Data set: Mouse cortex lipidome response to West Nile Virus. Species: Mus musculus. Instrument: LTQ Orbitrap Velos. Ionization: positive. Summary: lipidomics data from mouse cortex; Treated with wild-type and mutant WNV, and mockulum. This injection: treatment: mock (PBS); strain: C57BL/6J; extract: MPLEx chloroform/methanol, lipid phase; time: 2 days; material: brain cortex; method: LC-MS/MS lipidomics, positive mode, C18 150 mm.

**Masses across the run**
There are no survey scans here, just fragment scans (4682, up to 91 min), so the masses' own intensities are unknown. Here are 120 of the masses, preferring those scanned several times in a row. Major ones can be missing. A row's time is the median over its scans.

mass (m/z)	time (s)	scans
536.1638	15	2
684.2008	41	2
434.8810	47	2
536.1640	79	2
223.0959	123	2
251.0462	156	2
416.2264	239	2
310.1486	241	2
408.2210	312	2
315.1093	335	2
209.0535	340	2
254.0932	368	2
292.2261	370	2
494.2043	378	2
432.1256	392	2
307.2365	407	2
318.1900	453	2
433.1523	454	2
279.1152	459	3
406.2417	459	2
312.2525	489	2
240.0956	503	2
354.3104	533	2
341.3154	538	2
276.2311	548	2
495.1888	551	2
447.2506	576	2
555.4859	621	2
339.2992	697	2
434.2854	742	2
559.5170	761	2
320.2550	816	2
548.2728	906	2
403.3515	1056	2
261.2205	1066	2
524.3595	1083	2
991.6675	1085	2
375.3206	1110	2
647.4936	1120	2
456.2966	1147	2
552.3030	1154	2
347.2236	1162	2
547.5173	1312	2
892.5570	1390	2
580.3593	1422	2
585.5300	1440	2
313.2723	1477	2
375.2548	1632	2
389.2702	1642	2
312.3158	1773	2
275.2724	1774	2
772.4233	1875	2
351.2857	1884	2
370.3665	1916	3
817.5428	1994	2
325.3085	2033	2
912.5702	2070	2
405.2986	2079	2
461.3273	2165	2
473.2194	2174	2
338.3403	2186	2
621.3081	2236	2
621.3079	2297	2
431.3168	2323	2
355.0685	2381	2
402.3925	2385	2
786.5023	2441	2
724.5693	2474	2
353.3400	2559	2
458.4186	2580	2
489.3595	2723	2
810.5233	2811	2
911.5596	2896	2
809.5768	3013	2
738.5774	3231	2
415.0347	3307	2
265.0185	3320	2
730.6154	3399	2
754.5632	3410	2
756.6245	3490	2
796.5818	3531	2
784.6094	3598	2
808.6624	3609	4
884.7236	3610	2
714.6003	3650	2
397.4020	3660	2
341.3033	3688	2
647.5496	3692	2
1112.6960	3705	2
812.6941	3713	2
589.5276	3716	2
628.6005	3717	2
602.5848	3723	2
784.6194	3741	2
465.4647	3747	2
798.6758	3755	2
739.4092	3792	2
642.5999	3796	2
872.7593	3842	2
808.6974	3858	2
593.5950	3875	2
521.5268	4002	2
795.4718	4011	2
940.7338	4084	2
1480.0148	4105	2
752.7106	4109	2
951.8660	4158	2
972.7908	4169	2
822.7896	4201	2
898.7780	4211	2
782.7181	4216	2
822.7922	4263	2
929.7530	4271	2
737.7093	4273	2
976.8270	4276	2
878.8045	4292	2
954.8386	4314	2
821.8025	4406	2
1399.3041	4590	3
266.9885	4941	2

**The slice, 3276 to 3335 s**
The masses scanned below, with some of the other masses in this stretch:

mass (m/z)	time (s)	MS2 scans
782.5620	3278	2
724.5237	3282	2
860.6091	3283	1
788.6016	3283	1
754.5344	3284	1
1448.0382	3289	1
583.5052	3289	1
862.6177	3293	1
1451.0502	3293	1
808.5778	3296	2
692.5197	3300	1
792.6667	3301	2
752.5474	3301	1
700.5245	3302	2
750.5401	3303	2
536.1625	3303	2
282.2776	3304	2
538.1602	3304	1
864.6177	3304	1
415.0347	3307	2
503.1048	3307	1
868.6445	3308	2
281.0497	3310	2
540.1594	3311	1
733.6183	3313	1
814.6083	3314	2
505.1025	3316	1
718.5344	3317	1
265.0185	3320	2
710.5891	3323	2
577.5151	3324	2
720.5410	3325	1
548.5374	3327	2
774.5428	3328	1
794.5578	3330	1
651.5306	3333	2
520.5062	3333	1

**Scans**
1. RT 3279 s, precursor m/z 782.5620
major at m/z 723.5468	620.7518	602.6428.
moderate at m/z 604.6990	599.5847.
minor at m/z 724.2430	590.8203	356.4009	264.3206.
Ion formula C42H82NNaO8P+; adduct and structure open. A better scan would help confirm this.

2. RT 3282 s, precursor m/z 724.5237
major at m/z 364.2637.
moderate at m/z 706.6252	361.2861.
Tentative composition C41H75NO7P+. (p = 0.83).
Peaks:
361.2861 = C20H42O3P+
364.2637 = C25H34NO+

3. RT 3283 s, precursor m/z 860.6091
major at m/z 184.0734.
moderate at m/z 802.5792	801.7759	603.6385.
Fragments are those of a phosphatidylcholine. Mass fits PC 42:7, C50H86NO8P, as [M+H]+.
Peaks:
184.0734 = C5H15NO4P+

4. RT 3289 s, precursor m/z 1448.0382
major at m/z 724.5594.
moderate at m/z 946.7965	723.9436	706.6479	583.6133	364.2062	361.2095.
Ion formula C82H149N2O14P2+; adduct and structure open. This ion alone may not settle the call. Some main peaks are unassigned, so the spectrum may be mixed.

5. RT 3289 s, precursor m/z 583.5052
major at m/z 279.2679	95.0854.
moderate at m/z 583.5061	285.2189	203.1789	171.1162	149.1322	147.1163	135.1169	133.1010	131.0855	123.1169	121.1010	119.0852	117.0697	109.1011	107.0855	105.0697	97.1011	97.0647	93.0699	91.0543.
Tentative composition C39H67O3+. (p = 0.51).
Peaks:
91.0543 = C7H7+
93.0699 = C7H9+
95.0854 = C7H11+
97.0647 = C6H9O+
97.1011 = C7H13+
105.0697 = C8H9+
107.0855 = C8H11+
109.1011 = C8H13+
117.0697 = C9H9+
119.0852 = C9H11+
121.1010 = C9H13+
123.1169 = C9H15+
131.0855 = C10H11+
133.1010 = C10H13+
135.1169 = C10H15+
147.1163 = C11H15+
149.1322 = C11H17+
171.1162 = C13H15+
203.1789 = C15H23+
279.2679 = C19H35O+
583.5061 = C39H67O3+ precursor

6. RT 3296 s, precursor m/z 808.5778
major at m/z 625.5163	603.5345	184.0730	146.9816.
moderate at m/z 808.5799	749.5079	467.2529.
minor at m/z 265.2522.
Tentatively the lipid PC 36:2 (C44H84NO8P, [M+Na]+). A better scan would help confirm this. (p = 0.60).
Peaks:
146.9816 = C2H5NaO4P+
265.2522 = C18H33O+
467.2529 = C23H41NaO6P+
603.5345 = C39H71O4+
749.5079 = C41H75NaO8P+ (loss of C3H9N)
808.5799 = C44H84NNaO8P+ precursor

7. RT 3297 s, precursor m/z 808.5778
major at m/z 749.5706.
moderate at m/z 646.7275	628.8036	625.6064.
Tentatively the lipid PC 36:2 (C44H84NO8P, [M+Na]+). A better scan would help confirm this. (p = 0.66)

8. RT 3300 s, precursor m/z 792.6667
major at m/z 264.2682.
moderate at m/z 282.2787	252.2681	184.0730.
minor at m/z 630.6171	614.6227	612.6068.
Tentatively the lipid HexCer 42:2;O2 (C48H91NO8, [M+H-H2O]+). (p = 0.55).
Peaks:
252.2681 = C17H34N+
264.2682 = C18H34N+
282.2787 = C18H36NO+

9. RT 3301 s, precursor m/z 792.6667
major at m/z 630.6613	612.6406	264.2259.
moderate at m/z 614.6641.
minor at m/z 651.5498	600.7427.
Ion formula C48H90NO7+; adduct and structure open. A better scan would help confirm this.

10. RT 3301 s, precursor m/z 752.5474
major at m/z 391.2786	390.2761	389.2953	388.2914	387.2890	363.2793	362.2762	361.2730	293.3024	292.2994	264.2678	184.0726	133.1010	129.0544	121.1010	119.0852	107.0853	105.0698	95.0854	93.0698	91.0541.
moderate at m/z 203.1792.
Tentative composition C43H77NO7P+. The selected precursor is its M+2 isotope peak. (p = 0.84)

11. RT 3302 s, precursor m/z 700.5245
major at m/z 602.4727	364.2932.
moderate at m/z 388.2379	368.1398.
Ion formula C39H75NO7P+; adduct and structure open. A better scan would help confirm this.

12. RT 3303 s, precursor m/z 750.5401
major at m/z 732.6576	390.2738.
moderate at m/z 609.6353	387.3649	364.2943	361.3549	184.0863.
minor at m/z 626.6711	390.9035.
Tentative composition C43H77NO7P+.

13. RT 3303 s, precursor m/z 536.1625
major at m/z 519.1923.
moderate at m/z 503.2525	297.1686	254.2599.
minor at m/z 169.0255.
Likely siloxane background ion. A better scan would help confirm this. (p = 0.93)

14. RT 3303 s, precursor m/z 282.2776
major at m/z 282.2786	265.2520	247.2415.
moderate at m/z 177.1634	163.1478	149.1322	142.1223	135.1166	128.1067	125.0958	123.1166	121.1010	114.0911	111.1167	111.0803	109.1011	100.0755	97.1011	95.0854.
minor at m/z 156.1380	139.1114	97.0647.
Tentatively the lipid FA 18:1 amide (C18H35NO, [M+H]+). (p = 0.51).
Peaks:
95.0854 = C7H11+
97.0647 = C6H9O+
97.1011 = C7H13+
100.0755 = C5H10NO+
109.1011 = C8H13+
111.0803 = C7H11O+
111.1167 = C8H15+
114.0911 = C6H12NO+
121.1010 = C9H13+
123.1166 = C9H15+
125.0958 = C8H13O+
128.1067 = C7H14NO+
135.1166 = C10H15+
139.1114 = C9H15O+
142.1223 = C8H16NO+
149.1322 = C11H17+
156.1380 = C9H18NO+
247.2415 = C18H31+ (loss of H2O + NH3)
265.2520 = C18H33O+ (loss of NH3)
282.2786 = C18H36NO+ precursor

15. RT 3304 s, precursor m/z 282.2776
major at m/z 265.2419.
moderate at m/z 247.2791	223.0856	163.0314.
Tentative composition C18H36NO+.

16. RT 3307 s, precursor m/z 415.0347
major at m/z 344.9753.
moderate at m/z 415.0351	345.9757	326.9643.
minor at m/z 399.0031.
Likely inorganic or metal-containing ion. (p = 0.80)

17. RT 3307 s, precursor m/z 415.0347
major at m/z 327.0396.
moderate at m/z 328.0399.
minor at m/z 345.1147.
Likely inorganic or metal-containing ion. A better scan would help confirm this. (p = 0.78)

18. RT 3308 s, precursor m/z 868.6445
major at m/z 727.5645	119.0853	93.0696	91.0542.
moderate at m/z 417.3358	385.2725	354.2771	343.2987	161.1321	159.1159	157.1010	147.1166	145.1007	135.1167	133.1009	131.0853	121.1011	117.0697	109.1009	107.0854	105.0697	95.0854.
Low-mass fragments fit 161.1321 C12H17+, 159.1159 C12H15+, 157.1010 C12H13+, 147.1166 C11H15+, 145.1007 C11H13+, 135.1167 C10H15+, 133.1009 C10H13+, 131.0853 C10H11+, 121.1011 C9H13+, 119.0853 C9H11+, 117.0697 C9H9+, 109.1009 C8H13+, 107.0854 C8H11+, 105.0697 C8H9+, 95.0854 C7H11+, 93.0696 C7H9+, 91.0542 C7H7+. Often a marker: 91.0542 (benzyl or tropylium); isomers are possible. Formula: undetermined. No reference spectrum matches.

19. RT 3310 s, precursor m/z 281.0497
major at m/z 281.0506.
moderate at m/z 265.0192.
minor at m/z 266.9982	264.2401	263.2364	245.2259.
Tentative composition C13H14ClN2OS+. (p = 0.55).
Peaks:
265.0192 = C12H10ClN2OS+ (loss of CH4)
281.0506 = C13H14ClN2OS+ precursor

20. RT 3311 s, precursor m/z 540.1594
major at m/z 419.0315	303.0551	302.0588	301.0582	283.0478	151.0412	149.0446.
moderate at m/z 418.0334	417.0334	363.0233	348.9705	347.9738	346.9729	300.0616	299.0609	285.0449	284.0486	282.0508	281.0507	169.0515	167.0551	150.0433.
Low-mass fragments fit 149.0446 C5H9O5+. Formula: undetermined. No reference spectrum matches.

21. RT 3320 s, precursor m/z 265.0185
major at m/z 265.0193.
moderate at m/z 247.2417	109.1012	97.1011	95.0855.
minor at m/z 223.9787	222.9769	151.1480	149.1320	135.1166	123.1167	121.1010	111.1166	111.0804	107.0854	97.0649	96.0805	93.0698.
Formula: undetermined. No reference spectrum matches.

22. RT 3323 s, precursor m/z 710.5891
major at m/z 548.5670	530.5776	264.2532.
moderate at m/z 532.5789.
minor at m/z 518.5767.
Likely the lipid HexCer 36:1;O2 (C42H81NO8, [M+H-H2O]+). A better scan would help confirm this. (p = 0.79).
Peaks:
532.5789 = C37H74N+

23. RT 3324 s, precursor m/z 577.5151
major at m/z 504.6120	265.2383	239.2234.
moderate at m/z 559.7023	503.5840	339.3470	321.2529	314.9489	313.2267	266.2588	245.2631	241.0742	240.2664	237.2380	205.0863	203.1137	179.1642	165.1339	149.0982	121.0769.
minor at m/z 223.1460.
Ion formula C37H69O4+; adduct and structure open. A better scan would help confirm this.

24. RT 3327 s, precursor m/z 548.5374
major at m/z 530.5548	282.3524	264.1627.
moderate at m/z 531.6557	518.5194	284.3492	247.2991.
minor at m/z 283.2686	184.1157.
Ion formula C36H70NO2+; adduct and structure open. A better scan would help confirm this. Some main peaks are unassigned, so the spectrum may be mixed.

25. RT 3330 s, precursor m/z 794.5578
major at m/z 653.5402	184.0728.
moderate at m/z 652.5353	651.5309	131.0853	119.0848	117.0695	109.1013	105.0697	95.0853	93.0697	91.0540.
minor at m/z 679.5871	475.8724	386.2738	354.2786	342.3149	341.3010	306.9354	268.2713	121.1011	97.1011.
Neutral losses: C2H8NO4P to 653.5402. Low-mass fragments fit 131.0853 C10H11+, 119.0848 C9H11+, 117.0695 C9H9+, 109.1013 C8H13+, 105.0697 C8H9+, 95.0853 C7H11+, 93.0697 C7H9+, 91.0540 C7H7+. Formula: undetermined. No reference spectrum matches.

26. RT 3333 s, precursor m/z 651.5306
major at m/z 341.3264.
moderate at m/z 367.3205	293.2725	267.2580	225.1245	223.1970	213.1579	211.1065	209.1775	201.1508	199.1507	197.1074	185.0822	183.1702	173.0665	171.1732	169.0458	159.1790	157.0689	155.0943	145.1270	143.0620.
Ion formula C43H71O4+; adduct and structure open. A better scan would help confirm this. Some main peaks are unassigned, so the spectrum may be mixed.

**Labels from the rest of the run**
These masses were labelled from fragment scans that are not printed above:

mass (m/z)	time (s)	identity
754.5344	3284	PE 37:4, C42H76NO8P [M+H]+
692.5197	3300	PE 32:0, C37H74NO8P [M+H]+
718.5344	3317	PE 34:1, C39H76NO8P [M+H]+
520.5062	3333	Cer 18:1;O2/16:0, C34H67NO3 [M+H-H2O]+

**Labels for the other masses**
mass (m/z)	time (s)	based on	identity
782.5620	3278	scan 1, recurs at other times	probably C42H82NNaO8P+ (perhaps background, or a peak's tail)
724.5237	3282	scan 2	tentatively C41H75NO7P+
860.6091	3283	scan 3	PC 42:7, C50H86NO8P [M+H]+
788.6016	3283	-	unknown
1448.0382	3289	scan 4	probably C82H149N2O14P2+ (the spectrum may be mixed)
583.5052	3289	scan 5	tentatively C39H67O3+
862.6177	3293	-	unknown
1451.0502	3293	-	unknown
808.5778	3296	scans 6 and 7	tentatively PC 36:2, C44H84NO8P [M+Na]+
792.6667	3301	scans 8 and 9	tentatively HexCer 42:2;O2, C48H91NO8 [M+H-H2O]+
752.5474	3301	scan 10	perhaps an isotope peak of C43H77NO7P+
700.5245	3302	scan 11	probably C39H75NO7P+
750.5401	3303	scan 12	tentatively C43H77NO7P+
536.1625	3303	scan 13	probably a siloxane background ion
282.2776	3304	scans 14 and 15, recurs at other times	tentatively FA 18:1 amide, C18H35NO [M+H]+, usually a lab contaminant (perhaps background, or a peak's tail)
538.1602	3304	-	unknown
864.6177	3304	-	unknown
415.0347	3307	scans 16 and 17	probably an inorganic or metal-containing ion
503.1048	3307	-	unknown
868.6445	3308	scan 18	unknown
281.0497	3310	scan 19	tentatively C13H14ClN2OS+
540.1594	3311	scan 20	unknown
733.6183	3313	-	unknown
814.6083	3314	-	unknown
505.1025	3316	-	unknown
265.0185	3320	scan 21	unknown
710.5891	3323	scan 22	likely HexCer 36:1;O2, C42H81NO8 [M+H-H2O]+
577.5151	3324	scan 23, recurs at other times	probably C37H69O4+ (perhaps background, or a peak's tail)
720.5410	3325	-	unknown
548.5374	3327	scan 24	probably C36H70NO2+ (the spectrum may be mixed)
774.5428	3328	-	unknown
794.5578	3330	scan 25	unknown
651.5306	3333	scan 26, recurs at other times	probably C43H71O4+ (the spectrum may be mixed) (perhaps background, or a peak's tail)